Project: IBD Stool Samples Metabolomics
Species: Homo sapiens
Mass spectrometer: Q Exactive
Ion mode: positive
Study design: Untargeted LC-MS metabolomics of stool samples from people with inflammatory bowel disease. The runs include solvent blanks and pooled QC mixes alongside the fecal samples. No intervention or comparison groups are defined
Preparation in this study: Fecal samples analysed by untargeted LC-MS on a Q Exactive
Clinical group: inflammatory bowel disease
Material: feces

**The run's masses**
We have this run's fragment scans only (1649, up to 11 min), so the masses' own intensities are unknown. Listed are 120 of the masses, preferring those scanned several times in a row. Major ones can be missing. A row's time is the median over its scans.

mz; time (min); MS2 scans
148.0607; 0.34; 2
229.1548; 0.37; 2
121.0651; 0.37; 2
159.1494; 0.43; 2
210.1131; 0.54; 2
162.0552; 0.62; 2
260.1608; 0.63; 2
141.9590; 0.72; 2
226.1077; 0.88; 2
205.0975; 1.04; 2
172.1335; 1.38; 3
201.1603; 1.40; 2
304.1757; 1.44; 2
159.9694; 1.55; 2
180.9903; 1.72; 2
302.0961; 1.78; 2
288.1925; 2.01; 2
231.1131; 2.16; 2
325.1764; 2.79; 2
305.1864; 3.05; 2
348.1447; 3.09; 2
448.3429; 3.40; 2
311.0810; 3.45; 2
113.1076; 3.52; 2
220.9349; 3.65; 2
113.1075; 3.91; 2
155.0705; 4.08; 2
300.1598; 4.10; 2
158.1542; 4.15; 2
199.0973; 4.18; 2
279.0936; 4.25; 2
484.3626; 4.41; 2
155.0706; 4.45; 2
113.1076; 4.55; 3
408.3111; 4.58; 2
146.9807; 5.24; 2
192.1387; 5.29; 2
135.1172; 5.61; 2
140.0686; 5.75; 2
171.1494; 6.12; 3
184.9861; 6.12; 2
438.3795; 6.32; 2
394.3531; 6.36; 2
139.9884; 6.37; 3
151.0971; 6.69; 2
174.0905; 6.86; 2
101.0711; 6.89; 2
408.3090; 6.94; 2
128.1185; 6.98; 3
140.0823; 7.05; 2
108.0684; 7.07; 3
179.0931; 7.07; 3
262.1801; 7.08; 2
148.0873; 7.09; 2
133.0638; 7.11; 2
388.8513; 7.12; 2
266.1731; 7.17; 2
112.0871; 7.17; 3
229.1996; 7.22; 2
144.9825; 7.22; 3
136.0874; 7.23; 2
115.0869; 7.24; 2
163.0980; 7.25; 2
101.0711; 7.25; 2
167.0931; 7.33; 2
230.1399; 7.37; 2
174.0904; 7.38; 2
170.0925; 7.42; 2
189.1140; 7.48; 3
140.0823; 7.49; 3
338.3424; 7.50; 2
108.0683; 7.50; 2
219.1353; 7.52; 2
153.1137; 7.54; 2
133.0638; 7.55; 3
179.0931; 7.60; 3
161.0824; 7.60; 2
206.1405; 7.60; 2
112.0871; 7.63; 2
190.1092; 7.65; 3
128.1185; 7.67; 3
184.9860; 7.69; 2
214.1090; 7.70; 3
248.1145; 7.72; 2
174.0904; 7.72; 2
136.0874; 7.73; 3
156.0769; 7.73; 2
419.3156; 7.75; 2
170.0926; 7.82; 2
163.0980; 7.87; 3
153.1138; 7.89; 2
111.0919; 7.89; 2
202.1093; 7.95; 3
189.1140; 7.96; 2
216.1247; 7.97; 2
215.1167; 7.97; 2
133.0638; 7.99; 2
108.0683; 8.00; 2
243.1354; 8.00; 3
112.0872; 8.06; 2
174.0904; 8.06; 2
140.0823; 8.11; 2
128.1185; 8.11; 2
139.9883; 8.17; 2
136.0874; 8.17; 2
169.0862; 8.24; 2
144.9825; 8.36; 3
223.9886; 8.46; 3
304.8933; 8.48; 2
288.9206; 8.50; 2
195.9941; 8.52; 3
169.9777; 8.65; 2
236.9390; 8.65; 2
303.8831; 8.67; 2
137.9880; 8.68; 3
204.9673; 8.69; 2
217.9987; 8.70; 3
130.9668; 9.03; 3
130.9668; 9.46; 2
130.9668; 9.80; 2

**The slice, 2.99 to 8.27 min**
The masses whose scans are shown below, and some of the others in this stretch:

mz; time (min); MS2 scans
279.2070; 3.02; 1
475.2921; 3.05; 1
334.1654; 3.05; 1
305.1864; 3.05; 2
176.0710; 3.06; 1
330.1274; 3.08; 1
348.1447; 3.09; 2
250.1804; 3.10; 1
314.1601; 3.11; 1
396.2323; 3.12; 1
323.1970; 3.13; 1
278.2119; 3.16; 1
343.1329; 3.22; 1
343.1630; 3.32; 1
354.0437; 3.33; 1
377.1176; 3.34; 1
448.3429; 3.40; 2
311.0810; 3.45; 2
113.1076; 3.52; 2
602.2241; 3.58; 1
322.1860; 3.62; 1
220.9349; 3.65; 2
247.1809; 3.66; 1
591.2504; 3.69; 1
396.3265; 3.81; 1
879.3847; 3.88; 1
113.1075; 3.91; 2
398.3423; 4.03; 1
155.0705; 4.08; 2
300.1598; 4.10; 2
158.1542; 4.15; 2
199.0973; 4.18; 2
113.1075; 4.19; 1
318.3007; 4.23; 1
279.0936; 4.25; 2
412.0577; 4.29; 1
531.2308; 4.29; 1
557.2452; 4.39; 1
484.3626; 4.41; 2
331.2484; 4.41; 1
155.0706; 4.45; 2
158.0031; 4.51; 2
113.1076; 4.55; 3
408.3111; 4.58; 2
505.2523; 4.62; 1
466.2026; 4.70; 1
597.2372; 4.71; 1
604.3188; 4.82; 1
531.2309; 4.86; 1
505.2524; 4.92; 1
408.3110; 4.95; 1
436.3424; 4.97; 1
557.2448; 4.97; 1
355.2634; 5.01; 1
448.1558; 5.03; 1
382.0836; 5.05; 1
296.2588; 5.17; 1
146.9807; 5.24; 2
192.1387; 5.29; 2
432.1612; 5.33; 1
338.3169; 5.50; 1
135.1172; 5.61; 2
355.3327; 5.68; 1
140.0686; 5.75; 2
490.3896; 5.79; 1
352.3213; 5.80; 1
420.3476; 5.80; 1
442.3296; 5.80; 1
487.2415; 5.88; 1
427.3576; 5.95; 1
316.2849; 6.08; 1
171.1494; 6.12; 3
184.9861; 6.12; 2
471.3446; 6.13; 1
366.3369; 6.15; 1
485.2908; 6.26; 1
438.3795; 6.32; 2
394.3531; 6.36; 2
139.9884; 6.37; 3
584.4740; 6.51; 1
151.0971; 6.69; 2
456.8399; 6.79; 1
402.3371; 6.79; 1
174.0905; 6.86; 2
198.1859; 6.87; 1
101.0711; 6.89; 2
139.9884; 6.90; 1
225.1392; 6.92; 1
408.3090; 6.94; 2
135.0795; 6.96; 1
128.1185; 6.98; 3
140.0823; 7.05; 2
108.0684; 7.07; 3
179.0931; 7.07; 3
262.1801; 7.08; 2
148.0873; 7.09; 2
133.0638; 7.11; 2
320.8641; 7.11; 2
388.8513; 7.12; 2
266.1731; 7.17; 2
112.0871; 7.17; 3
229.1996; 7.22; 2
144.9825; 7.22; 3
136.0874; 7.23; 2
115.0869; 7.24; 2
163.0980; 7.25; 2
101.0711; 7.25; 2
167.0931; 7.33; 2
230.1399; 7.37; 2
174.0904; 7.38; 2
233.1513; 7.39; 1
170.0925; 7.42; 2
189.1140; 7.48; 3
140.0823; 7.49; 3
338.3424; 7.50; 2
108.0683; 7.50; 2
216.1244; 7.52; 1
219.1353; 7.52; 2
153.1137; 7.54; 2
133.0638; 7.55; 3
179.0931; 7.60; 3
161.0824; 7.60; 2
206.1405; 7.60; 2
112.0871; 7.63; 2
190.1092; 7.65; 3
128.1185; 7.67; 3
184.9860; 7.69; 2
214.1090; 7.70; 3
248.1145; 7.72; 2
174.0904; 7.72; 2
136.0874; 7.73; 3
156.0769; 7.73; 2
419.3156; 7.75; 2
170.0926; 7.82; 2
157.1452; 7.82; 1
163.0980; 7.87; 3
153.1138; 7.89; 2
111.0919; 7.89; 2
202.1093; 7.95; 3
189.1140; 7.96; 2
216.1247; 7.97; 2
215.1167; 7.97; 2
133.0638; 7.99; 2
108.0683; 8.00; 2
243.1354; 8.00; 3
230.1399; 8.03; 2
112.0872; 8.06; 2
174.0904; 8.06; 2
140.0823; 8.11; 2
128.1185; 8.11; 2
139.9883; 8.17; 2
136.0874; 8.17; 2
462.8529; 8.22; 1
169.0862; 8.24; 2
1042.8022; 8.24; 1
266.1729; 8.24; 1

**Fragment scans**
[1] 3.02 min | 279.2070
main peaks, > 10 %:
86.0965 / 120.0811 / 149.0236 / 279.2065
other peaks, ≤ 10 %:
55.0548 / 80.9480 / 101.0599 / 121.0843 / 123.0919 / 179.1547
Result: Tentative composition C16H27N2O2+.
Peaks:
- m/z 55.0548 C4H7+
- m/z 86.0965 C5H12N+
- m/z 101.0599 C5H9O2+
- m/z 120.0811 C8H10N+
- m/z 123.0919 C7H11N2+
- m/z 179.1547 C11H19N2+
- m/z 279.2065 precursor

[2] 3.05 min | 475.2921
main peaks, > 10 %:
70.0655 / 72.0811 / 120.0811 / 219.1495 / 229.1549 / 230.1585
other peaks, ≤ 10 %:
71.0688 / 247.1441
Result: Composition C25H39N4O5+; not identified further. Class: Polypeptides.
Peaks:
- m/z 70.0655 C4H8N+
- m/z 72.0811 C4H10N+
- m/z 120.0811 C8H10N+
- m/z 219.1495 C13H19N2O+
- m/z 229.1549 C11H21N2O3+

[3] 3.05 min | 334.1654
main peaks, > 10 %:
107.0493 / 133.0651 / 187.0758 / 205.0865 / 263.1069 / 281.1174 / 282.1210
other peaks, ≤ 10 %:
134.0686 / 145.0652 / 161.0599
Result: Likely formula C18H20O5 ([M+NH4]+, ion C18H24NO5+).
Peaks:
- m/z 107.0493 C7H7O+
- m/z 133.0651 C9H9O+
- m/z 145.0652 C10H9O+
- m/z 161.0599 C10H9O2+
- m/z 187.0758 C12H11O2+
- m/z 205.0865 C12H13O3+
- m/z 263.1069 C18H15O2+
- m/z 281.1174 C18H17O3+ loss of 2 H2O + NH3

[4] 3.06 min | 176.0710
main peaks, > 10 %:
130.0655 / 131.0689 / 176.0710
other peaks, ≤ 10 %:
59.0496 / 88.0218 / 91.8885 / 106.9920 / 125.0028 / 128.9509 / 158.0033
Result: [M+H]+ of C10H9NO2, probably Indole-3-acetic acid, O=C(O)Cc1c[nH]c2ccccc12. Class: Indoles and derivatives.
Chance of each structure for C10H9NO2 [M+H]+:
- Indole-3-acetic acid, O=C(O)Cc1c[nH]c2ccccc12: 80%
- something else: 20%
Peaks:
- m/z 130.0655 C9H8N+ indolylmethyl (quinolinium)
- m/z 176.0710 precursor

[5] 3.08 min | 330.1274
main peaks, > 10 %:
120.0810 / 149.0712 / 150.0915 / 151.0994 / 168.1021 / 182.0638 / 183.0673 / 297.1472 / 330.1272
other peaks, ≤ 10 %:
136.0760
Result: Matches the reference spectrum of Ufiprazole. Formula C17H19N3O2S, ion [M+H]+, structure COc1ccc2nc(SCc3ncc(C)c(OC)c3C)[nH]c2c1. Class: Organoheterocyclic compounds > Benzimidazoles.
Peaks:
- m/z 120.0810 C8H10N+
- m/z 136.0760 C8H10NO+ from *c1ncc(C)c(OC)c1C
- m/z 149.0712 C8H9N2O+ from *c1nc2ccc(OC)cc2[nH]1
- m/z 150.0915 C9H12NO+ from *Cc1ncc(C)c(OC)c1C
- m/z 151.0994 C9H13NO+•
- m/z 168.1021 C9H14NO2+
- m/z 182.0638 C9H12NOS+ from *SCc1ncc(C)c(OC)c1C
- m/z 297.1472 C17H19N3O2+•
- m/z 330.1272 precursor

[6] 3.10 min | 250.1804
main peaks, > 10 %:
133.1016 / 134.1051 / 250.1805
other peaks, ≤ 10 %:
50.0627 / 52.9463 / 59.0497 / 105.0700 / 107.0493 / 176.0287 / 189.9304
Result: Composition C15H24NO2+; not identified further.
Peaks:
- m/z 59.0497 C3H7O+
- m/z 105.0700 C8H9+
- m/z 107.0493 C7H7O+
- m/z 133.1016 C10H13+
- m/z 250.1805 precursor

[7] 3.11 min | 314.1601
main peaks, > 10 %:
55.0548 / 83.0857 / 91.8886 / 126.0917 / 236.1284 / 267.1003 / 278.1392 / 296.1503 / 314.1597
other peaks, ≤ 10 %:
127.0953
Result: Composition C15H24NO6+; not identified further. Class: Carboxylic acids and derivatives.
Peaks:
- m/z 55.0548 C4H7+
- m/z 83.0857 C6H11+
- m/z 126.0917 C7H12NO+
- m/z 236.1284 C13H18NO3+ loss of C2H6O3
- m/z 278.1392 C15H20NO4+ loss of 2 H2O
- m/z 296.1503 C15H22NO5+ loss of H2O
- m/z 314.1597 precursor

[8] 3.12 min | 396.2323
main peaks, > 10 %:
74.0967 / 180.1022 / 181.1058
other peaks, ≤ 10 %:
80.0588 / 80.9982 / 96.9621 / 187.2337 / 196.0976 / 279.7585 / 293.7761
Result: Likely formula C20H33N3O3S ([M+H]+, ion C20H34N3O3S+).
Peaks:
- m/z 74.0967 C4H12N+
- m/z 80.9982 C4HO2+
- m/z 180.1022 C10H14NO2+
- m/z 196.0976 C10H14NO3+

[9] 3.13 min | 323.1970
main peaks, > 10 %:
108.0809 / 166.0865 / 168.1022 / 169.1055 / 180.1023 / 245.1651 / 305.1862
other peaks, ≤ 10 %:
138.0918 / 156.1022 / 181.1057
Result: Tentative composition C17H27N2O4+.
Peaks:
- m/z 108.0809 C7H10N+
- m/z 138.0918 C8H12NO+
- m/z 156.1022 C8H14NO2+
- m/z 166.0865 C9H12NO2+
- m/z 168.1022 C9H14NO2+
- m/z 180.1023 C10H14NO2+
- m/z 245.1651 C15H21N2O+ loss of C2H6O3
- m/z 305.1862 C17H25N2O3+ loss of H2O

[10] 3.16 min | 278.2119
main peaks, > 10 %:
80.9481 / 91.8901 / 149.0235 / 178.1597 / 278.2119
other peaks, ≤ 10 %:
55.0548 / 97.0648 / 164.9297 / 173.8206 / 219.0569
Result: Tentative composition C17H28NO2+.

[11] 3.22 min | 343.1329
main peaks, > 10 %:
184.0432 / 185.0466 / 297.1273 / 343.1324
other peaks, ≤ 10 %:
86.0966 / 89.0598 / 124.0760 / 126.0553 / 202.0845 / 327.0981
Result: Tentative composition C15H23N2O5S+.
Peaks:
- m/z 86.0966 C5H12N+
- m/z 89.0598 C4H9O2+
- m/z 124.0760 C7H10NO+
- m/z 126.0553 C6H8NO2+
- m/z 184.0432 C8H10NO2S+
- m/z 297.1273 C14H21N2O3S+ loss of CH2O2
- m/z 343.1324 precursor

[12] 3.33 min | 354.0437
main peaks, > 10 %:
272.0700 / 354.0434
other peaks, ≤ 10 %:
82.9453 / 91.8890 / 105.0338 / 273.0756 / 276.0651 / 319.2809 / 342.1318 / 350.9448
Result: Tentative composition C18H12NO5S+.

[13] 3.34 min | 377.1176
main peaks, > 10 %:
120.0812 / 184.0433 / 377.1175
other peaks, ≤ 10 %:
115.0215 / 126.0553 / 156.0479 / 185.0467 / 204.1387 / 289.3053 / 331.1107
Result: Ranked ion formulas (unconfirmed): C18H21N2O5S+, score 0.55. Top candidate: [M+H]+ of C18H20N2O5S. If C18H21N2O5S+: fragments: 331.1107 C17H19N2O3S+, 204.1387 C13H18NO+, 184.0433 C8H10NO2S+, 156.0479 C7H10NOS+, 126.0553 C6H8NO2+, 120.0812 C8H10N+, 115.0215 C5H7OS+.

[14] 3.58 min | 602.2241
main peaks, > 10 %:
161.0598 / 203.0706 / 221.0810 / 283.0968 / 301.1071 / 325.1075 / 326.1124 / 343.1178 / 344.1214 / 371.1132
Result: Likely formula C30H32O12 ([M+NH4]+, ion C30H36NO12+).
Peaks:
- m/z 161.0598 C10H9O2+
- m/z 203.0706 C12H11O3+
- m/z 221.0810 C12H13O4+
- m/z 283.0968 C17H15O4+
- m/z 301.1071 C17H17O5+
- m/z 325.1075 C19H17O5+
- m/z 343.1178 C19H19O6+
- m/z 371.1132 C20H19O7+

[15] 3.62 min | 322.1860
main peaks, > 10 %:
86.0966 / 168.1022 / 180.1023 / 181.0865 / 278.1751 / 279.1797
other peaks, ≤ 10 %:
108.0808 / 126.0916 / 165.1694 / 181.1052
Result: Composition C14H28NO7+; not identified further. This scan alone may not settle the call.

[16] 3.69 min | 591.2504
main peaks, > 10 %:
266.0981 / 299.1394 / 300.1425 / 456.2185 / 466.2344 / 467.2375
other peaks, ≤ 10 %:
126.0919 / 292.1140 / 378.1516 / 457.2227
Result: Likely formula C33H35FN2O7 ([M+H]+, ion C33H36FN2O7+). Class: Pyrroles. This scan alone may not settle the call.
Peaks:
- m/z 126.0919 C7H12NO+
- m/z 266.0981 C17H13FNO+
- m/z 292.1140 C19H15FNO+
- m/z 299.1394 C17H19N2O3+
- m/z 378.1516 C23H21FNO3+

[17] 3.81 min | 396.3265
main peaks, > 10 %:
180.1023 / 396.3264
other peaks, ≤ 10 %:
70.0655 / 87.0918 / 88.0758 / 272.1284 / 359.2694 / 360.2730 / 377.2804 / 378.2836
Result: Tentative composition C27H42NO+. Another ion of the same compound would help confirm this.

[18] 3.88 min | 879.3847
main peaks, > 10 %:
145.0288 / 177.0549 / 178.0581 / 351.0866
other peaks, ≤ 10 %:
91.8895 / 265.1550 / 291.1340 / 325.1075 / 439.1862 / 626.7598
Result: Likely formula C48H54N4O12 ([M+H]+, ion C48H55N4O12+).
Peaks:
- m/z 145.0288 C9H5O2+
- m/z 177.0549 C10H9O3+
- m/z 265.1550 C14H21N2O3+
- m/z 291.1340 C15H19N2O4+
- m/z 325.1075 C19H17O5+
- m/z 351.0866 C20H15O6+
- m/z 439.1862 C24H27N2O6+

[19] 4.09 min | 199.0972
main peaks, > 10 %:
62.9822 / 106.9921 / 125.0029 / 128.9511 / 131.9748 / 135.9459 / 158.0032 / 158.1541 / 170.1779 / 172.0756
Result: Tentative composition C10H15O4+. This scan alone may not settle the call. Some main peaks are unassigned, so the spectrum may be mixed.

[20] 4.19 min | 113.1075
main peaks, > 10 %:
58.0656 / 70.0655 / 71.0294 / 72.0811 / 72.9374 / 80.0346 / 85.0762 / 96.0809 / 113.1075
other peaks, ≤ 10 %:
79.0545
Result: Composition C6H13N2+; not identified further.
Peaks:
- m/z 58.0656 C3H8N+ loss of C3H5N
- m/z 70.0655 C4H8N+ loss of C2H5N
- m/z 72.0811 C4H10N+ loss of C2H3N
- m/z 85.0762 C4H9N2+ loss of C2H4
- m/z 96.0809 C6H10N+ loss of NH3
- m/z 113.1075 precursor

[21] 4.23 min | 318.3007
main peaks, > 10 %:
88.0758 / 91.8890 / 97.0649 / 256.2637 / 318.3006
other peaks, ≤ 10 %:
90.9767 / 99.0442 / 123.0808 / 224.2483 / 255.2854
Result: Likely formula C18H39NO3 ([M+H]+, ion C18H40NO3+).
Peaks:
- m/z 88.0758 C4H10NO+
- m/z 97.0649 C6H9O+
- m/z 99.0442 C5H7O2+
- m/z 123.0808 C8H11O+
- m/z 256.2637 C16H34NO+ loss of C2H6O2
- m/z 318.3006 precursor

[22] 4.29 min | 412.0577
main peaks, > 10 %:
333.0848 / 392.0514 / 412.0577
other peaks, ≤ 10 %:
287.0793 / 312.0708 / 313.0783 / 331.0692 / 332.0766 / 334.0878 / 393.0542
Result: [M+H]+ of C17H12F3N3O4S, probably Carboxylic acid celecoxib, NS(=O)(=O)c1ccc(-n2nc(C(F)(F)F)cc2-c2ccc(C(=O)O)cc2)cc1. Class: Azoles.
Chance of each structure for C17H12F3N3O4S [M+H]+:
- Carboxylic acid celecoxib, NS(=O)(=O)c1ccc(-n2nc(C(F)(F)F)cc2-c2ccc(C(=O)O)cc2)cc1: 82%
- something else: 18%
Peaks:
- m/z 287.0793 C16H10F3N2+
- m/z 313.0783 C17H11F2N2O2+ loss of H2FNO2S
- m/z 331.0692 C17H10F3N2O2+ from *c1ccc(-n2nc(C(F)(F)F)cc2-c2ccc(C(=O)O)cc2)cc1
- m/z 332.0766 C17H11F3N2O2+•
- m/z 333.0848 C17H12F3N2O2+ from *c1ccc(-n2nc(C(F)(F)F)cc2-c2ccc(C(=O)O)cc2)cc1
- m/z 392.0514 C17H12F2N3O4S+ loss of HF
- m/z 412.0577 precursor

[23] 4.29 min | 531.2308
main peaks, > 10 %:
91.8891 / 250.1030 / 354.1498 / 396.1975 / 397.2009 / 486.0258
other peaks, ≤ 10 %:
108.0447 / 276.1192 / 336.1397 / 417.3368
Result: Tentative composition C31H32FN2O5+.
Peaks:
- m/z 108.0447 C6H6NO+
- m/z 250.1030 C17H13FN+
- m/z 276.1192 C19H15FN+

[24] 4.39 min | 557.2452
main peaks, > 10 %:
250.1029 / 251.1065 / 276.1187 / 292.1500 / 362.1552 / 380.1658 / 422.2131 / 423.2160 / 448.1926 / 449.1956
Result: [M+H]+ of C33H33FN2O5; a weak lead is O-Hydroxyatorvastatin lactone, CC(C)c1c(C(=O)Nc2ccccc2O)c(-c2ccccc2)c(-c2ccc(F)cc2)n1CCC1CC(O)CC(=O)O1 or something close to it. Class: Pyrroles.
Chance of each structure for C33H33FN2O5 [M+H]+:
- O-Hydroxyatorvastatin lactone, CC(C)c1c(C(=O)Nc2ccccc2O)c(-c2ccccc2)c(-c2ccc(F)cc2)n1CCC1CC(O)CC(=O)O1: 14%
- P-Hydroxyatorvastatin lactone, CC(C)c1c(C(=O)Nc2ccc(O)cc2)c(-c2ccccc2)c(-c2ccc(F)cc2)n1CCC1CC(O)CC(=O)O1: 9%
- something else: 77%
Peaks:
- m/z 250.1029 C17H13FN+
- m/z 276.1187 C19H15FN+
- m/z 292.1500 C20H19FN+

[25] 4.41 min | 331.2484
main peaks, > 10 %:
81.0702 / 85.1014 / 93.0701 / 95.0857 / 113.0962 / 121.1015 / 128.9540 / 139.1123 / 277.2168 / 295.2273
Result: Precursor loses 2 H2O to 295.2273, 3 H2O to 277.2168. Small ions: 139.1123 C9H15O+, 121.1015 C9H13+, 113.0962 C7H13O+, 95.0857 C7H11+, 93.0701 C7H9+, 85.1014 C6H13+, 81.0702 C6H9+.

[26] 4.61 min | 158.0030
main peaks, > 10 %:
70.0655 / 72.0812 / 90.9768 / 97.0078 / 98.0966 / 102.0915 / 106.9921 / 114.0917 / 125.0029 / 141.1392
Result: Unknown.

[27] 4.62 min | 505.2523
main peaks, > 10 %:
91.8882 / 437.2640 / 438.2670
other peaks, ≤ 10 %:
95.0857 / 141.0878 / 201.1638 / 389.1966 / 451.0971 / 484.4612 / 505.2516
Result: Small ions: 95.0857 C7H11+. Ranked ion formulas (unconfirmed): C30H37N2O3S+, score 0.12.

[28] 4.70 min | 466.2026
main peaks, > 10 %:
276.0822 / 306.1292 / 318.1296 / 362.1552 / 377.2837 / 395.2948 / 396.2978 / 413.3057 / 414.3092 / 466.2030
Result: Tentative composition C27H29FNO5+. This scan alone may not settle the call.

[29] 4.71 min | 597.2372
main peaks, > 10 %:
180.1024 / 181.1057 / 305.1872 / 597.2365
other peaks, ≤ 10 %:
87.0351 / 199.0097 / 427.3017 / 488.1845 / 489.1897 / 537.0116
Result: [M+Na]+ of C33H35FN2O6, probably para-Hydroxyatorvastatin, CC(C)c1c(C(=O)Nc2ccc(O)cc2)c(-c2ccccc2)c(-c2ccc(F)cc2)n1CCC(O)CC(O)CC(=O)O. Class: Pyrroles. Another ion of the same compound would help confirm this.
Peaks:
- m/z 87.0351 C3H4FN2+
- m/z 180.1024 C10H14NO2+
- m/z 597.2365 precursor

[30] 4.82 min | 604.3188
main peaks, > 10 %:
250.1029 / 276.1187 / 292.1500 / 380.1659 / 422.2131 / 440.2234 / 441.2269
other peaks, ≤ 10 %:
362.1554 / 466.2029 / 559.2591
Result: Likely formula C35H39FN2O5 ([M+NH4]+, ion C35H43FN3O5+). Class: Pyrroles.
Chance of each structure for C35H39FN2O5 [M+NH4]+:
- CCOC(=O)CC(O)CC(O)CCn1c(-c2ccc(F)cc2)c(-c2ccccc2)c(C(=O)Nc2ccccc2)c1C(C)C: 13%
- something else: 87%
Peaks:
- m/z 250.1029 C17H13FN+
- m/z 276.1187 C19H15FN+
- m/z 292.1500 C20H19FN+
- m/z 362.1554 C23H21FNO2+
- m/z 466.2029 C27H29FNO5+

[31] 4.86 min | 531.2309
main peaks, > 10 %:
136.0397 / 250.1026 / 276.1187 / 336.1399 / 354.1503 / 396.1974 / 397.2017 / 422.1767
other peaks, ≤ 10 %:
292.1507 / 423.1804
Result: Tentative composition C31H32FN2O5+.
Peaks:
- m/z 136.0397 C7H6NO2+
- m/z 250.1026 C17H13FN+
- m/z 276.1187 C19H15FN+
- m/z 292.1507 C20H19FN+

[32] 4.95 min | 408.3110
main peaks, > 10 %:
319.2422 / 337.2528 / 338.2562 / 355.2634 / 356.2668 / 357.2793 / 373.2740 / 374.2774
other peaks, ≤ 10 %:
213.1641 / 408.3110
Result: [M+NH4]+ of C24H38O4; a weak lead is 7alpha-hydroxy-3-oxo-5beta-cholan-24-oate, CC(CCC(=O)O)C1CCC2C3C(O)CC4CC(=O)CCC4(C)C3CCC12C or something close to it. Class: Steroids and steroid derivatives.
Chance of each structure for C24H38O4 [M+NH4]+:
- 7alpha-hydroxy-3-oxo-5beta-cholan-24-oate, CC(CCC(=O)O)C1CCC2C3C(O)CC4CC(=O)CCC4(C)C3CCC12C: 42%
- 12alpha-hydroxy-3-oxo-5beta-cholan-24-oate, CC(CCC(=O)O)C1CCC2C3CCC4CC(=O)CCC4(C)C3CC(O)C12C: 24%
- 3beta-Hydroxy-11-oxo-5beta-cholan-24-oic Acid, CC(CCC(=O)O)C1CCC2C3CCC4CC(O)CCC4(C)C3C(=O)CC12C: 6%
- CC(CCC(=O)O)C1CCC2C3CC(=O)C4CC(O)CCC4(C)C3CCC12C: 5%
- something else: 23%
Peaks:
- m/z 213.1641 C16H21+
- m/z 319.2422 C24H31+
- m/z 337.2528 C24H33O+
- m/z 355.2634 C24H35O2+ loss of 2 H2O + NH3
- m/z 373.2740 C24H37O3+ loss of H2O + NH3
- m/z 408.3110 precursor

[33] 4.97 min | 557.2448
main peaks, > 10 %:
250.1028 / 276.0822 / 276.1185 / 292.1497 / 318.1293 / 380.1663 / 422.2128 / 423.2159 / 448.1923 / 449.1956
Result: [M+H]+ of C33H33FN2O5; a weak lead is O-Hydroxyatorvastatin lactone, CC(C)c1c(C(=O)Nc2ccccc2O)c(-c2ccccc2)c(-c2ccc(F)cc2)n1CCC1CC(O)CC(=O)O1 or something close to it. Class: Pyrroles.
Chance of each structure for C33H33FN2O5 [M+H]+:
- O-Hydroxyatorvastatin lactone, CC(C)c1c(C(=O)Nc2ccccc2O)c(-c2ccccc2)c(-c2ccc(F)cc2)n1CCC1CC(O)CC(=O)O1: 15%
- P-Hydroxyatorvastatin lactone, CC(C)c1c(C(=O)Nc2ccc(O)cc2)c(-c2ccccc2)c(-c2ccc(F)cc2)n1CCC1CC(O)CC(=O)O1: 9%
- something else: 76%
Peaks:
- m/z 250.1028 C17H13FN+
- m/z 276.1185 C19H15FN+
- m/z 292.1497 C20H19FN+

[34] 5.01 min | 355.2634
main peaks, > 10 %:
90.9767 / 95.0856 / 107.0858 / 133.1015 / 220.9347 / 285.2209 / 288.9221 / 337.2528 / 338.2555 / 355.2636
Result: Appears at about the same time as scan 32, and together they fit one molecule, C24H38O4, as [M+NH4]+ there and [M+H-2H2O]+ here. So this ion is probably C24H35O2+.
Peaks:
- m/z 95.0856 C7H11+
- m/z 107.0858 C8H11+
- m/z 133.1015 C10H13+
- m/z 285.2209 C20H29O+ loss of C4H6O
- m/z 337.2528 C24H33O+ loss of H2O
- m/z 355.2636 precursor

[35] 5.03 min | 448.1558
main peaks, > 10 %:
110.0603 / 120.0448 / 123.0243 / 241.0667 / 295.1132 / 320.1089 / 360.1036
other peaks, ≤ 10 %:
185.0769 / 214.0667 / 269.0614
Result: Tentative composition C26H23FNO5+.
Peaks:
- m/z 110.0603 C6H8NO+
- m/z 120.0448 C7H6NO+
- m/z 123.0243 C7H4FO+
- m/z 185.0769 C13H10F+
- m/z 214.0667 C13H9FNO+
- m/z 241.0667 C15H10FO2+
- m/z 269.0614 C16H10FO3+
- m/z 320.1089 C20H15FNO2+

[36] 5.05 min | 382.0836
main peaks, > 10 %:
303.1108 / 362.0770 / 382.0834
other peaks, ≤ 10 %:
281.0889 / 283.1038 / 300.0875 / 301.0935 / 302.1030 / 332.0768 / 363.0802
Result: [M+H]+ of C17H14F3N3O2S, probably celecoxib, Cc1ccc(-c2cc(C(F)(F)F)nn2-c2ccc(S(N)(=O)=O)cc2)cc1. Class: Azoles.
Chance of each structure for C17H14F3N3O2S [M+H]+:
- celecoxib, Cc1ccc(-c2cc(C(F)(F)F)nn2-c2ccc(S(N)(=O)=O)cc2)cc1: 80%
- Cc1cccc(-c2cc(C(F)(F)F)nn2-c2ccc(S(N)(=O)=O)cc2)c1: 4%
- something else: 16%
Peaks:
- m/z 281.0889 C17H11F2N2+
- m/z 283.1038 C17H13F2N2+ loss of H2FNO2S
- m/z 300.0875 C17H11F3N2+•
- m/z 302.1030 C17H13F3N2+•
- m/z 303.1108 C17H14F3N2+ from *c1ccc(-n2nc(C(F)(F)F)cc2-c2ccc(C)cc2)cc1
- m/z 332.0768 C17H11F3N2O2+•
- m/z 362.0770 C17H14F2N3O2S+ loss of HF
- m/z 382.0834 precursor

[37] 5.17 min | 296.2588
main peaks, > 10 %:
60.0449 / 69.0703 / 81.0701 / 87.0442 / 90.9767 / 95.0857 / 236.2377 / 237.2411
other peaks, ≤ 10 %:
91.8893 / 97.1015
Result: Likely the lipid Cer 18:1;O2 (C18H35NO3, [M+H-H2O]+).
Peaks:
- m/z 60.0449 C2H6NO+
- m/z 69.0703 C5H9+
- m/z 81.0701 C6H9+
- m/z 87.0442 C4H7O2+
- m/z 95.0857 C7H11+
- m/z 97.1015 C7H13+
- m/z 236.2377 C16H30N+ loss of C2H4O2

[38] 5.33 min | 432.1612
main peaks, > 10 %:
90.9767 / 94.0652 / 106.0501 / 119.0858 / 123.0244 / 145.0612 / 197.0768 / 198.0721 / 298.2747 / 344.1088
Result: Tentative composition C26H23FNO4+.
Chance of each structure:
- CC(C)C(=O)C1(C(=O)Nc2ccccc2)OC1(C(=O)c1ccc(F)cc1)c1ccccc1 as [M+H]+: 27%
- CC(C)C1(O)OC(O)(c2ccc(F)cc2)C2(c3ccccc3)OC12C(=O)Nc1ccccc1 as [M+H-H2O]+: 4%
- something else: 69%
Peaks:
- m/z 94.0652 C6H8N+
- m/z 106.0501 C3H8NO3+
- m/z 119.0858 C9H11+
- m/z 123.0244 C7H4FO+
- m/z 197.0768 C14H10F+
- m/z 198.0721 C13H9FN+

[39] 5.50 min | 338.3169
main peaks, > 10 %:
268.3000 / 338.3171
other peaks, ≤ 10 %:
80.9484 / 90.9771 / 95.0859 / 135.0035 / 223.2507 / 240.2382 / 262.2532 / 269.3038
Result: Small ions: 95.0859 C7H11+. Ranked ion formulas (unconfirmed): C20H40N3O+, score 0.43.

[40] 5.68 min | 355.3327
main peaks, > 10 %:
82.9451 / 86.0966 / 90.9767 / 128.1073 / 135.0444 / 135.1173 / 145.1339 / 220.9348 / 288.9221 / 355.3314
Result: Likely formula C21H42N2O2 ([M+H]+, ion C21H43N2O2+).

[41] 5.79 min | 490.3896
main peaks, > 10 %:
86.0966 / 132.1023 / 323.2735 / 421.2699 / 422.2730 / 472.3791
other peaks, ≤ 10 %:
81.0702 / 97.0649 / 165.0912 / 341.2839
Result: [M+H]+ of C30H51NO4; a weak lead is leucinolithocholic acid, CC(C)CC(NC(=O)CCC(C)C1CCC2C3CCC4CC(O)CCC4(C)C3CCC12C)C(=O)O or something close to it. Class: Steroids and steroid derivatives.
Peaks:
- m/z 81.0702 C6H9+
- m/z 86.0966 C5H12N+
- m/z 97.0649 C6H9O+
- m/z 132.1023 C6H14NO2+
- m/z 165.0912 C10H13O2+
- m/z 341.2839 C24H37O+
- m/z 472.3791 C30H50NO3+ loss of H2O

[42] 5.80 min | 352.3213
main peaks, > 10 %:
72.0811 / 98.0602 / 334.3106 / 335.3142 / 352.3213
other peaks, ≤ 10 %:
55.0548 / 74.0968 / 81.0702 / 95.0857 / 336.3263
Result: A weak lead: FA 18:1;O amide of pyrrolidine, C22H41NO2, [M+H]+.
Peaks:
- m/z 55.0548 C4H7+
- m/z 72.0811 C4H10N+
- m/z 74.0968 C4H12N+
- m/z 81.0702 C6H9+
- m/z 95.0857 C7H11+
- m/z 98.0602 C5H8NO+
- m/z 334.3106 C22H40NO+ loss of H2O
- m/z 352.3213 precursor

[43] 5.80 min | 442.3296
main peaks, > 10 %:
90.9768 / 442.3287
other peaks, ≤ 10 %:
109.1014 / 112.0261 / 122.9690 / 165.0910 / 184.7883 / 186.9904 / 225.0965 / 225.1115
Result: Composition C26H45NNaO3+; not identified further. Another ion of the same compound would help confirm this.

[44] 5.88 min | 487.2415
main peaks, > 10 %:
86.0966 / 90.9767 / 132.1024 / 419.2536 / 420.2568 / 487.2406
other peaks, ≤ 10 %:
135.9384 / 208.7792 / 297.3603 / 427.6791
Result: Small ions: 132.1024 C6H14NO2+, 86.0966 C5H12N+. Ranked ion formulas (unconfirmed): C30H35N2O2S+, score 0.18.

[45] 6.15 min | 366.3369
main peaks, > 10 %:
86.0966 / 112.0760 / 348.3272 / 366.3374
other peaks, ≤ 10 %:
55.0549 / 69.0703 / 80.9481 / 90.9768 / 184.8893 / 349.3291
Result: Tentative composition C23H44NO2+. Another ion of the same compound would help confirm this.
Peaks:
- m/z 55.0549 C4H7+
- m/z 69.0703 C5H9+
- m/z 86.0966 C5H12N+
- m/z 112.0760 C6H10NO+
- m/z 348.3272 C23H42NO+ loss of H2O
- m/z 366.3374 precursor

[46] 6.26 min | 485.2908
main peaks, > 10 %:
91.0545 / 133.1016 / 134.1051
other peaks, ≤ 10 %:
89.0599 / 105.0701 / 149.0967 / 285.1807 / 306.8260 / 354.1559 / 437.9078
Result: [M+H]+ of C29H40O6; best candidate, uncertain: CCCc1ccc(C2OC(C(O)CO)C3OC(c4ccc(CCC)cc4)OC(CCC)C3O2)cc1. Class: Benzene and substituted derivatives.
Chance of each structure for C29H40O6 [M+H]+:
- CCCc1ccc(C2OC(C(O)CO)C3OC(c4ccc(CCC)cc4)OC(CCC)C3O2)cc1: 61%
- something else: 39%
Peaks:
- m/z 91.0545 C7H7+
- m/z 105.0701 C8H9+
- m/z 133.1016 C10H13+
- m/z 149.0967 C10H13O+

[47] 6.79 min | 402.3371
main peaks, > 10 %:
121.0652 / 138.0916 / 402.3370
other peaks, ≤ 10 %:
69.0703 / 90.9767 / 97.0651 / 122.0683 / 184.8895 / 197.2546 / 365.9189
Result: Likely formula C26H43NO2 ([M+H]+, ion C26H44NO2+). Class: Phenols. This scan alone may not settle the call.
Peaks:
- m/z 69.0703 C5H9+
- m/z 97.0651 C6H9O+
- m/z 121.0652 C8H9O+
- m/z 138.0916 C8H12NO+
- m/z 402.3370 precursor

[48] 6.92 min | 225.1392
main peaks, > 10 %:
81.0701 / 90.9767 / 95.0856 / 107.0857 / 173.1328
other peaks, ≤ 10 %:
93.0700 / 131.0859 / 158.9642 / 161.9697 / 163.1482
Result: Small ions: 163.1482 C12H19+, 131.0859 C10H11+, 107.0857 C8H11+, 95.0856 C7H11+, 93.0700 C7H9+, 81.0701 C6H9+.

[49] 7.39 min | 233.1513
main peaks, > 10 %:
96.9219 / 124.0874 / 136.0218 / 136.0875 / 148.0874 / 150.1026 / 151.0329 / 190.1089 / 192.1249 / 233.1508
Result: Composition C11H17N6+; not identified further. Another ion of the same compound would help confirm this.
Peaks:
- m/z 124.0874 C6H10N3+
- m/z 136.0875 C7H10N3+ loss of C4H7N3
- m/z 148.0874 C8H10N3+ loss of C3H7N3
- m/z 150.1026 C8H12N3+ loss of C3H5N3
- m/z 190.1089 C9H12N5+ loss of C2H5N
- m/z 192.1249 C9H14N5+ loss of C2H3N
- m/z 233.1508 precursor

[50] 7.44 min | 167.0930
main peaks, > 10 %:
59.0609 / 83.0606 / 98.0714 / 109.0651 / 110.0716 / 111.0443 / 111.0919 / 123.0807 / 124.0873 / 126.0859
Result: Likely formula C7H10N4O ([M+H]+, ion C7H11N4O+). Class: Organonitrogen compounds. This scan alone may not settle the call.
Chance of each structure for C7H10N4O [M+H]+:
- CC(=O)Nc1nc(C)nc(C)n1 (in silico): 6%
- CC(=O)Nc1nnc(C)c(C)n1 (in silico): 5%
- N-[6-(methylamino)pyrimidin-4-yl]acetamide, CNc1cc(NC(C)=O)ncn1: 4%
- something else: 85%
Peaks:
- m/z 59.0609 C2H7N2+
- m/z 83.0606 C4H7N2+ loss of C3H4N2O
- m/z 98.0714 C4H8N3+ loss of C3H3NO
- m/z 110.0716 C5H8N3+ loss of C2H3NO
- m/z 111.0919 C6H11N2+ loss of CN2O
- m/z 124.0873 C6H10N3+ loss of HNCO

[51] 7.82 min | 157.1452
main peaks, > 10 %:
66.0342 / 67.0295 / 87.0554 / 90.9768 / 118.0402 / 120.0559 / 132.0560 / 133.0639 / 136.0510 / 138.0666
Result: No annotation.

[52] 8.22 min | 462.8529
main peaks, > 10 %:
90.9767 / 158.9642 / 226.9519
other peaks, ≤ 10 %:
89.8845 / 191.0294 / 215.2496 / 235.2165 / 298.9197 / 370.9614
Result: Likely salt cluster ion: C4H8O10Cl2Na6K+.

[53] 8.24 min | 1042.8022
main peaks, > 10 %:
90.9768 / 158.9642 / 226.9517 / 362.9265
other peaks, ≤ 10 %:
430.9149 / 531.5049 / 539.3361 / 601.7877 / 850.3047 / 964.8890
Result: Reads as salt cluster ion.

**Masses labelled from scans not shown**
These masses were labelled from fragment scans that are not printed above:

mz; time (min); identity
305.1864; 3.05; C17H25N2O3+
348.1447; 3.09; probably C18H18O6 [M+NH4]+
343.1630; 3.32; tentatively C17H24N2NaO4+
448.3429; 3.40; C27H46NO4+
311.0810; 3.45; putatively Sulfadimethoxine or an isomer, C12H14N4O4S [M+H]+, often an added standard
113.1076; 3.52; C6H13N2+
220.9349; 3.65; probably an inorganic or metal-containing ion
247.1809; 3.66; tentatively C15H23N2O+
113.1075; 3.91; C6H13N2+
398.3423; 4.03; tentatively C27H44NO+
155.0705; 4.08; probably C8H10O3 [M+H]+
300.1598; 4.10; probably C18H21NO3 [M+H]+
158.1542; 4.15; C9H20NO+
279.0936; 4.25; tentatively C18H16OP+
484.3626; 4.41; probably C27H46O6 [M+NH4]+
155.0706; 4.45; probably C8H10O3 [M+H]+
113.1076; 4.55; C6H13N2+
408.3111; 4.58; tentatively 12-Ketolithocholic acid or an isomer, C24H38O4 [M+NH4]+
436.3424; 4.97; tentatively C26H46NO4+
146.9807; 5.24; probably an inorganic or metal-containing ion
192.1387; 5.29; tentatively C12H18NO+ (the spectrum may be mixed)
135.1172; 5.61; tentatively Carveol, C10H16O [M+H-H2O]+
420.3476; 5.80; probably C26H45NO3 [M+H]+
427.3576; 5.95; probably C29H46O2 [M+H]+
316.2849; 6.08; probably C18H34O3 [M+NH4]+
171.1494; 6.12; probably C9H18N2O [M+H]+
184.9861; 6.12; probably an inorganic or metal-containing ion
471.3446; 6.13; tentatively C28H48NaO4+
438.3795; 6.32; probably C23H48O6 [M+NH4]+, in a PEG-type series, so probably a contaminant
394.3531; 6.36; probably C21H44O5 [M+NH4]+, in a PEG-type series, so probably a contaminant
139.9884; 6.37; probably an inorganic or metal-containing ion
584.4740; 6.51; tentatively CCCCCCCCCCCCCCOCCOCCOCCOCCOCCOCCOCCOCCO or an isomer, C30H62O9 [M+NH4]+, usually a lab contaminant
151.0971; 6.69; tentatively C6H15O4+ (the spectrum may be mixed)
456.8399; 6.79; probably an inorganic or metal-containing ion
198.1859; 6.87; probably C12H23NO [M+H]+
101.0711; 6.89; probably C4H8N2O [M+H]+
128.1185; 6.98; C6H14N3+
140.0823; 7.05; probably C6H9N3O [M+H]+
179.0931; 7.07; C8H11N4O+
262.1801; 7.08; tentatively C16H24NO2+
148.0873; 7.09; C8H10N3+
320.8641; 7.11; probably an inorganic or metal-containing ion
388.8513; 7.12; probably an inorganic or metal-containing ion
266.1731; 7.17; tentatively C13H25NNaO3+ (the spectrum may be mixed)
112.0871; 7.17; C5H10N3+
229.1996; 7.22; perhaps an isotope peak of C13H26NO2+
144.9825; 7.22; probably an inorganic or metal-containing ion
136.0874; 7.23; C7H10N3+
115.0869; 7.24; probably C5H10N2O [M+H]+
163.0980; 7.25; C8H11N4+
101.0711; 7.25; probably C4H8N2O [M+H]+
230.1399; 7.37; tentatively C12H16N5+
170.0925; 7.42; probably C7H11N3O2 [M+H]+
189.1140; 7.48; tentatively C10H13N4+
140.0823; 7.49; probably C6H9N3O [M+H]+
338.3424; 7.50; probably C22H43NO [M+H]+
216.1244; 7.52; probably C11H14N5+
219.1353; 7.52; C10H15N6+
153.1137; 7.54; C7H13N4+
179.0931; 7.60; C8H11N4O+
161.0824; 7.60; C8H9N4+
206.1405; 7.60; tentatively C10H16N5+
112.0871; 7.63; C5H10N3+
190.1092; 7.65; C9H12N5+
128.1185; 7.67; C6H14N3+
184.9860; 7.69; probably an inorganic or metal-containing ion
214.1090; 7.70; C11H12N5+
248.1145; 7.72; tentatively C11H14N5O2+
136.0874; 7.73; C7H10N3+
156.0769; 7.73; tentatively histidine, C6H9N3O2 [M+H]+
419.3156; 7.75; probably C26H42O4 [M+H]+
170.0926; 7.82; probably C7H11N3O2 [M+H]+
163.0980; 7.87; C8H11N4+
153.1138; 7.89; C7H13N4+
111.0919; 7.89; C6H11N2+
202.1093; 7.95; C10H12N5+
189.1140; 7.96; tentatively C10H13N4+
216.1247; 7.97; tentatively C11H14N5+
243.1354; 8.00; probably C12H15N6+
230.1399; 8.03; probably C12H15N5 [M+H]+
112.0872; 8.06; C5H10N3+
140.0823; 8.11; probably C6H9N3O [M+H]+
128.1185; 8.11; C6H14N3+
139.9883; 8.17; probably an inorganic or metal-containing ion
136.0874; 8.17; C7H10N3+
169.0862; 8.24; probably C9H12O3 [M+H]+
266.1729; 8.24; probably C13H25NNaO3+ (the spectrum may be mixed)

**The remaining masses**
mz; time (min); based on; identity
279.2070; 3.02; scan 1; tentatively C16H27N2O2+
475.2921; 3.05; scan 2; C25H39N4O5+
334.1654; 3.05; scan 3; probably C18H20O5 [M+NH4]+
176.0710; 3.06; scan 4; likely Indole-3-acetic acid, C10H9NO2 [M+H]+
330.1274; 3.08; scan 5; putatively Ufiprazole, C17H19N3O2S [M+H]+
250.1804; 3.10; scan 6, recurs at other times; C15H24NO2+ (perhaps background, or a peak's tail)
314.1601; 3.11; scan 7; C15H24NO6+
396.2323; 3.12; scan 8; probably C20H33N3O3S [M+H]+
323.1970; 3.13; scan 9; tentatively C17H27N2O4+
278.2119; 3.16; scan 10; tentatively C17H28NO2+
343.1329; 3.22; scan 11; tentatively C15H23N2O5S+
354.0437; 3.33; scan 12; tentatively C18H12NO5S+
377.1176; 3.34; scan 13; unknown
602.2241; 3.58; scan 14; probably C30H32O12 [M+NH4]+
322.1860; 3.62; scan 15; probably C14H28NO7+
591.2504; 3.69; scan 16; probably C33H35FN2O7 [M+H]+
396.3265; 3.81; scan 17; tentatively C27H42NO+
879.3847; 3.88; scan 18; probably C48H54N4O12 [M+H]+
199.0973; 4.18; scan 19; tentatively C10H15O4+ (the spectrum may be mixed)
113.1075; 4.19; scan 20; C6H13N2+
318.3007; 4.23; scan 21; probably C18H39NO3 [M+H]+
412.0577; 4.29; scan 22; likely Carboxylic acid celecoxib, C17H12F3N3O4S [M+H]+
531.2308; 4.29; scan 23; tentatively C31H32FN2O5+
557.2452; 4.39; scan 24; tentatively O-Hydroxyatorvastatin lactone or an isomer, C33H33FN2O5 [M+H]+
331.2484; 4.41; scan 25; unknown
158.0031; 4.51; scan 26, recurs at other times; unknown (perhaps background, or a peak's tail)
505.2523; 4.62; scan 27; unknown
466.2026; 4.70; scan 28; tentatively C27H29FNO5+
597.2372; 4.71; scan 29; likely para-Hydroxyatorvastatin, C33H35FN2O6 [M+Na]+
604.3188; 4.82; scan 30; probably C35H39FN2O5 [M+NH4]+
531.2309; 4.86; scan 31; tentatively C31H32FN2O5+
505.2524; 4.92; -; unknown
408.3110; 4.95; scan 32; tentatively 7alpha-hydroxy-3-oxo-5beta-cholan-24-oate or an isomer, C24H38O4 [M+NH4]+
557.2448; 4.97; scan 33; tentatively O-Hydroxyatorvastatin lactone or an isomer, C33H33FN2O5 [M+H]+
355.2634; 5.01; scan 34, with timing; probably [M+H-2H2O]+ of the molecule that gives 408.3110 (tentatively 7alpha-hydroxy-3-oxo-5beta-cholan-24-oate or an isomer)
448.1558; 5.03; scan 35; tentatively C26H23FNO5+
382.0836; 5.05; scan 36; likely celecoxib, C17H14F3N3O2S [M+H]+
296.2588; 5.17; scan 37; likely Cer 18:1;O2, C18H35NO3 [M+H-H2O]+
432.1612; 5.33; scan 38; tentatively C26H23FNO4+
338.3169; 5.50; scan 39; unknown
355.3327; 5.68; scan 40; probably C21H42N2O2 [M+H]+
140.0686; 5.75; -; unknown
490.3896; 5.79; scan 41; tentatively leucinolithocholic acid or an isomer, C30H51NO4 [M+H]+
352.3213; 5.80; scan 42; tentatively FA 18:1;O amide of pyrrolidine, C22H41NO2 [M+H]+
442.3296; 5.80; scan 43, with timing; probably [M+Na]+ of the molecule that gives 420.3476 (C26H45NO3)
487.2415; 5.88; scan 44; unknown
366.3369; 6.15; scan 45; tentatively C23H44NO2+
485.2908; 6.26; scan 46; tentatively CCCc1ccc(C2OC(C(O)CO)C3OC(c4ccc(CCC)cc4)OC(CCC)C3O2)cc1, C29H40O6 [M+H]+
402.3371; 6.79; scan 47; probably C26H43NO2 [M+H]+
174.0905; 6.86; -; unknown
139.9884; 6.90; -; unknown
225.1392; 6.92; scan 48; unknown
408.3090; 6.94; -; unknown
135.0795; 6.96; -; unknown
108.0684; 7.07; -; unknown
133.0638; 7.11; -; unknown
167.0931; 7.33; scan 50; probably C7H10N4O [M+H]+
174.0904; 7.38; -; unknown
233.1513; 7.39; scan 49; probably C11H17N6+
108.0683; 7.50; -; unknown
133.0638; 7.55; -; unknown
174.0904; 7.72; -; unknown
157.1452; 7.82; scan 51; unknown
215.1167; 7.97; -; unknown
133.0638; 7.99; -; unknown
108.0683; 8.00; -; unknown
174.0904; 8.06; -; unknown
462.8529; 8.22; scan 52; probably a salt cluster ion
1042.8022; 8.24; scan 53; probably a salt cluster ion

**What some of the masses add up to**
- At 4.95 min, 2 masses probably come from one molecule, tentatively 7alpha-hydroxy-3-oxo-5beta-cholan-24-oate or an isomer (C24H38O4): 408.3110 [M+NH4]+ and 355.2634 [M+H-2H2O]+.
- At 5.80 min, 2 masses probably come from one molecule, C26H45NO3: 420.3476 [M+H]+ and 442.3296 [M+Na]+.